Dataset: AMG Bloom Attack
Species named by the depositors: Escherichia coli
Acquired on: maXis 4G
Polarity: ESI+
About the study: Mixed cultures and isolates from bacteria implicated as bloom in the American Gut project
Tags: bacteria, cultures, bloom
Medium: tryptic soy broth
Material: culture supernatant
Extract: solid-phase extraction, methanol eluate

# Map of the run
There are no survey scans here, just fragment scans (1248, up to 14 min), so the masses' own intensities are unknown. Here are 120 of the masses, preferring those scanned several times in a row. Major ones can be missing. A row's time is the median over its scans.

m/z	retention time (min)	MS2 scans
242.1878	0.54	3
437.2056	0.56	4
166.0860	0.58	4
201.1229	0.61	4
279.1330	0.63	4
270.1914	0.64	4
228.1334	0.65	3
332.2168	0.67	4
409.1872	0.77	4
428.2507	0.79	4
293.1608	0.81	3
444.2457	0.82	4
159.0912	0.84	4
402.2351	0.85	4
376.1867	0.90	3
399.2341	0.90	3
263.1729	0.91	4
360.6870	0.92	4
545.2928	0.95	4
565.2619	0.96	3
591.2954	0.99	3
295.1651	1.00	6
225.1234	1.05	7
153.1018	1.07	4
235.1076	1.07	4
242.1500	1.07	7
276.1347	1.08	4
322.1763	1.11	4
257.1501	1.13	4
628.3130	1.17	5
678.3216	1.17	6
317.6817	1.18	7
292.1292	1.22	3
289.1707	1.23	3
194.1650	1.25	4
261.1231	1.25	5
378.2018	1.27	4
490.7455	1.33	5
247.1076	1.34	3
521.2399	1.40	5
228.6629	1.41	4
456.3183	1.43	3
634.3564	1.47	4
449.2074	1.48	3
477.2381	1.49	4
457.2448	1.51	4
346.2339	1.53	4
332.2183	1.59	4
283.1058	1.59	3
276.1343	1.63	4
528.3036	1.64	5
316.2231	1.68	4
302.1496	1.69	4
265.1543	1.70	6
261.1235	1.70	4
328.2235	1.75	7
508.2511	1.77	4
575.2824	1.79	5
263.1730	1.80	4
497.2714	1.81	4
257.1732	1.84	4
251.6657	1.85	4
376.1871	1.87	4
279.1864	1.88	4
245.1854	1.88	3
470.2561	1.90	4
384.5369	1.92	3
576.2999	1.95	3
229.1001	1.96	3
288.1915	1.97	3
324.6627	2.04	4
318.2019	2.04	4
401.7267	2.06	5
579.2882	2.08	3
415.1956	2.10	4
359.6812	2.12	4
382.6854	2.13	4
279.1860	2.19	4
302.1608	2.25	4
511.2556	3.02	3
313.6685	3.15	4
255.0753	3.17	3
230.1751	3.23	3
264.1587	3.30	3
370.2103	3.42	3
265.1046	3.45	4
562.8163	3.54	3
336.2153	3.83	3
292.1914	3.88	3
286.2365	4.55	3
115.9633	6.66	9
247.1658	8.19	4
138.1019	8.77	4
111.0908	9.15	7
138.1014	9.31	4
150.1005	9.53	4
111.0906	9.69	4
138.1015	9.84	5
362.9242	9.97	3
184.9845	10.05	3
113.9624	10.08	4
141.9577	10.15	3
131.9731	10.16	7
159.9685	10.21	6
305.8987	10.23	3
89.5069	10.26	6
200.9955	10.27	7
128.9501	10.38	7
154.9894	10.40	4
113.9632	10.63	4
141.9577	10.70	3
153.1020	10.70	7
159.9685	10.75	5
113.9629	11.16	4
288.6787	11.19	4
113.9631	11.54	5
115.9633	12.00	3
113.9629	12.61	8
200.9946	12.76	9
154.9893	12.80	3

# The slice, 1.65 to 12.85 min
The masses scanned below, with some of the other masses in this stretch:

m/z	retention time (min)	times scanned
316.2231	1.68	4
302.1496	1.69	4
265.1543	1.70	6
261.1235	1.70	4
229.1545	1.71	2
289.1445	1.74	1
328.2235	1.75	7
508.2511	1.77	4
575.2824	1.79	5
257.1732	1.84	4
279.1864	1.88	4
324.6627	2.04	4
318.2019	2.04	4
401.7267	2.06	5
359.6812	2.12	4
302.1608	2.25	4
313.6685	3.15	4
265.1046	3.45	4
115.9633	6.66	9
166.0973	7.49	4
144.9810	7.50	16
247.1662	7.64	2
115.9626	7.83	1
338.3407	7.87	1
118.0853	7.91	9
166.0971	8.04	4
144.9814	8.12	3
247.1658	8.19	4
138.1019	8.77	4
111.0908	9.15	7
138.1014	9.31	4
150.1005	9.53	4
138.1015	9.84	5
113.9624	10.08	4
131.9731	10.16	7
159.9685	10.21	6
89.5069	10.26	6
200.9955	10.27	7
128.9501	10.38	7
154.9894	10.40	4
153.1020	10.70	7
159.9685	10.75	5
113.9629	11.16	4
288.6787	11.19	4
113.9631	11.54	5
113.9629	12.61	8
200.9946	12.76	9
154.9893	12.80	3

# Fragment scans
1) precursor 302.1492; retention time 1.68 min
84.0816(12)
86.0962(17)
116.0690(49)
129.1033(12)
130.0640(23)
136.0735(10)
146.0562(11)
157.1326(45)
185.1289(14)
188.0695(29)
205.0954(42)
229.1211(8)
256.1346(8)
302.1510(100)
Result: Best ion formula, uncertain: C16H20N3O3+. A better scan would help confirm this.
Ranked candidates for C16H19N3O3 [M+H]+:
  prolyltryptophan, O=C(O)C(Cc1c[nH]c2ccccc12)NC(=O)C1CCCN1 15%
  other 85%
Assigned peaks:
  m/z 302.1510 precursor
  m/z 229.1211 C15H17O2+ loss of CH3N3O
  m/z 205.0954 C11H13N2O2+ loss of C5H7NO
  m/z 188.0695 C11H10NO2+ loss of C5H10N2O
  m/z 146.0562 C4H8N3O3+ loss of C12H12
  m/z 136.0735 C8H10NO+ loss of C8H10N2O2
  m/z 130.0640 C9H8N+ loss of C7H12N2O3
  m/z 129.1033 C6H13N2O+ loss of C10H7NO2
  m/z 116.0690 C5H10NO2+ loss of C11H10N2O
  m/z 86.0962 C5H12N+
  m/z 84.0816 C5H10N+

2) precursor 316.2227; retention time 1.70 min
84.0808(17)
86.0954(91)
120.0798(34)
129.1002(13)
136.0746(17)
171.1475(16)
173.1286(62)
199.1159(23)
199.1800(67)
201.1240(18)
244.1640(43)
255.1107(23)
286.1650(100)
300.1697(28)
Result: C15H30N3O4+; most likely C15H29N3O4 as [M+H]+. No structure assigned.
Assigned peaks:
  m/z 244.1640 C11H22N3O3+ loss of C4H8O
  m/z 201.1240 C9H17N2O3+ loss of C6H13NO
  m/z 199.1800 C11H23N2O+ loss of C4H7NO3
  m/z 173.1286 C8H17N2O2+ loss of C7H13NO2
  m/z 171.1475 C9H19N2O+ loss of C6H11NO3
  m/z 136.0746 C8H10NO+
  m/z 129.1002 C6H13N2O+ loss of C9H17NO3
  m/z 120.0798 C8H10N+
  m/z 86.0954 C5H12N+
  m/z 84.0808 C5H10N+

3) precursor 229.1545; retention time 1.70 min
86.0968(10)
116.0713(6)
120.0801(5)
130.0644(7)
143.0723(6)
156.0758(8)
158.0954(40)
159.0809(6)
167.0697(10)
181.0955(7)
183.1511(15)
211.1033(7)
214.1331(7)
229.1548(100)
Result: Best ion formula, uncertain: C11H21N2O3+. A better scan would help confirm this.

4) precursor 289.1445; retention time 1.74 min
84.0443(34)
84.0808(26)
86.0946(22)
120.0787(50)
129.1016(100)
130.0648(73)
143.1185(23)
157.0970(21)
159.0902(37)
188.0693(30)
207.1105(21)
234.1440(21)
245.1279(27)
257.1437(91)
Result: Small ions: 143.1185 C7H15N2O+, 130.0648 C9H8N+, 86.0946 C5H12N+, 84.0808 C5H10N+, 84.0443 C4H6NO+. No confident formula. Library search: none.

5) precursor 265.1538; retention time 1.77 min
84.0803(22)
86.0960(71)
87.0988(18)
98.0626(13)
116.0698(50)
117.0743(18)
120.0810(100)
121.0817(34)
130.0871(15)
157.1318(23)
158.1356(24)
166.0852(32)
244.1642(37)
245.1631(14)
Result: C14H21N2O3+; most likely C14H20N2O3 as [M+H]+. No structure assigned. Class: Carboxylic acids and derivatives.
Assigned peaks:
  m/z 166.0852 C9H12NO2+ loss of C5H9NO
  m/z 157.1318 C8H17N2O+ loss of C6H4O2
  m/z 130.0871 C6H12NO2+ loss of C8H9NO
  m/z 120.0810 C8H10N+ loss of C6H11NO3
  m/z 116.0698 C5H10NO2+ loss of C9H11NO
  m/z 86.0960 C5H12N+ loss of C9H9NO3
  m/z 84.0803 C5H10N+ loss of C9H11NO3

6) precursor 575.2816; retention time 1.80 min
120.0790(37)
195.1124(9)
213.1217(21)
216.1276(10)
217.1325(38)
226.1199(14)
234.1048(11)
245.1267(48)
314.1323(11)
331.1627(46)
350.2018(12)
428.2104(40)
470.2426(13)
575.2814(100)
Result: [M+H]+ of C27H38N6O8; probably NC(=O)CCC(NC(=O)C1CCCN1C(=O)C1CCCN1C(=O)C(N)Cc1ccccc1)C(=O)NC(CO)C(=O)O or a near isomer. Class: Polypeptides.
Assigned peaks:
  m/z 575.2814 precursor
  m/z 470.2426 C24H32N5O5+ loss of C3H7NO3
  m/z 350.2018 C13H28N5O6+
  m/z 245.1267 C14H17N2O2+
  m/z 217.1325 C13H17N2O+
  m/z 213.1217 C10H17N2O3+
  m/z 195.1124 C10H15N2O2+
  m/z 120.0790 C8H10N+

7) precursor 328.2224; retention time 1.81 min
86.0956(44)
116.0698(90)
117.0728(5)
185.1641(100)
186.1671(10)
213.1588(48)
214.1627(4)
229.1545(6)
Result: C16H30N3O4+; most likely C16H29N3O4 as [M+H]+. No structure assigned. Class: Carboxylic acids and derivatives.
Ranked candidates for C16H29N3O4 [M+H]+:
  Val-Leu-Pro, CC(C)CC(NC(=O)C(N)C(C)C)C(=O)N1CCCC1C(=O)O 29%
  Val-Ile-Pro, CCC(C)C(NC(=O)C(N)C(C)C)C(=O)N1CCCC1C(=O)O 14%
  Ile-Val-Pro, CCC(C)C(N)C(=O)NC(C(=O)N1CCCC1C(=O)O)C(C)C 6%
  Leu-Val-Pro, CC(C)CC(N)C(=O)NC(C(=O)N1CCCC1C(=O)O)C(C)C 5%
  other 46%
Assigned peaks:
  m/z 229.1545 C11H21N2O3+ loss of C5H9NO
  m/z 213.1588 C11H21N2O2+ loss of C5H9NO2
  m/z 185.1641 C10H21N2O+ loss of C6H9NO3
  m/z 116.0698 C5H10NO2+
  m/z 86.0956 C5H12N+

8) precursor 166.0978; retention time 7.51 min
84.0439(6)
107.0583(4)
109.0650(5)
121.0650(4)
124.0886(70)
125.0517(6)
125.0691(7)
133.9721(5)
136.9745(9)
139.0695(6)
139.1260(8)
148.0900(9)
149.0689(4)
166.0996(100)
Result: Ranked ion formulas (unconfirmed): C8H12N3O+, score 0.91. Top candidate: [M+H]+ of C8H11N3O. Under C8H12N3O+: peaks explained: 149.0689 C8H9N2O+, 125.0691 C6H9N2O+, 109.0650 C7H9O+, 107.0583 C6H7N2+, 84.0439 C4H6NO+. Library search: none.

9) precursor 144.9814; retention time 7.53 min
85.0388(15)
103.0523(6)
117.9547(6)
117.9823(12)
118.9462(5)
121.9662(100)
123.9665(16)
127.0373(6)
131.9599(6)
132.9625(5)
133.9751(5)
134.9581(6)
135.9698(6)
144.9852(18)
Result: Likely inorganic or metal-containing ion. A better scan would help confirm this.

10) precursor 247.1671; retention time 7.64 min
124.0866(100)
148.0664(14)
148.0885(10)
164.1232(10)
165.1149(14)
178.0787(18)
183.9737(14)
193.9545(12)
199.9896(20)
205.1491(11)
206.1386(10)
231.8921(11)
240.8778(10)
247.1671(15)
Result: Best ion formula, uncertain: C12H19N6+. A better scan would help confirm this.

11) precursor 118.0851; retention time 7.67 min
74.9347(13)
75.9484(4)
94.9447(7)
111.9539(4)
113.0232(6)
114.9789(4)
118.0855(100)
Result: Best ion formula, uncertain: C5H12NO2+. A better scan would help confirm this.

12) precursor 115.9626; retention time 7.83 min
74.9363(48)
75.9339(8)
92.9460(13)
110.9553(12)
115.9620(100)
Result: Likely inorganic or metal-containing ion.

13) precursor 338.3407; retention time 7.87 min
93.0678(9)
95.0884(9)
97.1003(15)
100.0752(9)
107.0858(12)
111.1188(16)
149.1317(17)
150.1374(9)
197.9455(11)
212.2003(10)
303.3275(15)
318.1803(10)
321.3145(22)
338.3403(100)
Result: Tentatively the lipid FA 22:1 amide (C22H43NO, [M+H]+).

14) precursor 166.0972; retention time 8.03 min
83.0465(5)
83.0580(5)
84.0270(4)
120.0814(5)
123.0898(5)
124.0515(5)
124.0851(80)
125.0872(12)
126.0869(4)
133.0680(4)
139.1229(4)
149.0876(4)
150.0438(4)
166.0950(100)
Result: C8H12N3O+; most likely C8H11N3O as [M+H]+. No structure assigned. A better scan would help confirm this.
Ranked candidates for C8H11N3O [M+H]+:
  N-(2,5-dimethylpyrimidin-4-yl)acetamide, CC(=O)Nc1nc(C)ncc1C (in silico) 8%
  CC(=O)Nc1cnc(C)nc1C (in silico) 4%
  CC(=O)Nc1nc(C)cnc1C (in silico) 3%
  other 85%
Assigned peaks:
  m/z 166.0950 precursor
  m/z 124.0851 C6H10N3+ loss of C2H2O
  m/z 124.0515 C5H6N3O+ loss of C3H6
  m/z 123.0898 C7H11N2+ loss of HNCO

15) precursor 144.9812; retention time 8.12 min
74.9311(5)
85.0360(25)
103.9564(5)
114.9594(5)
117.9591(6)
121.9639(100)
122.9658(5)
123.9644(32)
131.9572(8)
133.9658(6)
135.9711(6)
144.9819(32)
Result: Likely inorganic or metal-containing ion.

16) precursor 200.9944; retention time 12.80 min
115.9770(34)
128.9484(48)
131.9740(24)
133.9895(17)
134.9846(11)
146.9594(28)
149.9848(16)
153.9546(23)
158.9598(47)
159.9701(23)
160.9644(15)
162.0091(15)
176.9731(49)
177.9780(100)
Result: Likely inorganic or metal-containing ion.

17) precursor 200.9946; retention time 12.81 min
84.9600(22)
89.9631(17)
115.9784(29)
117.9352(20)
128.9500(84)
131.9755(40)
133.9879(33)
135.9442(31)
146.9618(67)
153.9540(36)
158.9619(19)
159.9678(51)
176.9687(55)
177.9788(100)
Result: Likely inorganic or metal-containing ion.

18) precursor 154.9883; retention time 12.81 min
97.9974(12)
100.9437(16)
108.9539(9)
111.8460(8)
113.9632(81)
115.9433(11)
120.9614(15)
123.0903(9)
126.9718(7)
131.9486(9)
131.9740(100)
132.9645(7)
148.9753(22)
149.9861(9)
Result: Likely inorganic or metal-containing ion.

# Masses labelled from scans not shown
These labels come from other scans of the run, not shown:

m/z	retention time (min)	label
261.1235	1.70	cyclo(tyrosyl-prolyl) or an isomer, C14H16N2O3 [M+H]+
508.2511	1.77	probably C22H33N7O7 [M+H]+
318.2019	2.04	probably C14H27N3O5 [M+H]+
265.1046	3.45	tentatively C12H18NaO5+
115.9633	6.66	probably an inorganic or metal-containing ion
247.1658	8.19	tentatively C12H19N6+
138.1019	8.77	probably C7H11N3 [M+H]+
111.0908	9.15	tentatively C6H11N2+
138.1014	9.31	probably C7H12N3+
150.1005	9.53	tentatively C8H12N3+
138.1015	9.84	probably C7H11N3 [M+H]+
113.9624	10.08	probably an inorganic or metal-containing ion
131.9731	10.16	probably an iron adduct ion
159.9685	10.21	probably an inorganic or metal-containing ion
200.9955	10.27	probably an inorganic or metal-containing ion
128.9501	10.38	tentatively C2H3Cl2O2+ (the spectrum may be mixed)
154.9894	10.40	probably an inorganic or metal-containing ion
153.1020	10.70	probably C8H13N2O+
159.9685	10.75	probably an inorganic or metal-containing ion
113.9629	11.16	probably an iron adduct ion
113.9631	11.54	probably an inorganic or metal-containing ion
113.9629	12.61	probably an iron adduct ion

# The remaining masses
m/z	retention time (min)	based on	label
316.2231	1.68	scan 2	probably C15H29N3O4 [M+H]+
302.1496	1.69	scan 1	tentatively C16H20N3O3+
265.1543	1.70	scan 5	probably C14H20N2O3 [M+H]+
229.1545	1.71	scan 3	tentatively C11H21N2O3+
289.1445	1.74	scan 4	no label
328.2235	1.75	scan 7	probably C16H29N3O4 [M+H]+
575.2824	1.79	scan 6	likely NC(=O)CCC(NC(=O)C1CCCN1C(=O)C1CCCN1C(=O)C(N)Cc1ccccc1)C(=O)NC(CO)C(=O)O or an isomer, C27H38N6O8 [M+H]+
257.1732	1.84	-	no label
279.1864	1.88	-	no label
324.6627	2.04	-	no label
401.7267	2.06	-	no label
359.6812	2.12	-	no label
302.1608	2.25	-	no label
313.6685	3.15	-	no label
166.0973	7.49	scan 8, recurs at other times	no label (perhaps background, or a peak's tail)
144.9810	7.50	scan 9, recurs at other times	probably an inorganic or metal-containing ion (perhaps background, or a peak's tail)
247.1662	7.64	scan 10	tentatively C12H19N6+
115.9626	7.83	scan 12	probably an inorganic or metal-containing ion
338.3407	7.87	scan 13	tentatively FA 22:1 amide, C22H43NO [M+H]+, usually a lab contaminant
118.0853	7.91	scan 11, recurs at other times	tentatively C5H12NO2+ (perhaps background, or a peak's tail)
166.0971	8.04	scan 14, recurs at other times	probably C8H11N3O [M+H]+ (perhaps background, or a peak's tail)
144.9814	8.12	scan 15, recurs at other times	probably an inorganic or metal-containing ion (perhaps background, or a peak's tail)
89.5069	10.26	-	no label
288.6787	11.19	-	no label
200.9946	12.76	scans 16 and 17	probably an inorganic or metal-containing ion
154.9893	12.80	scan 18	probably an inorganic or metal-containing ion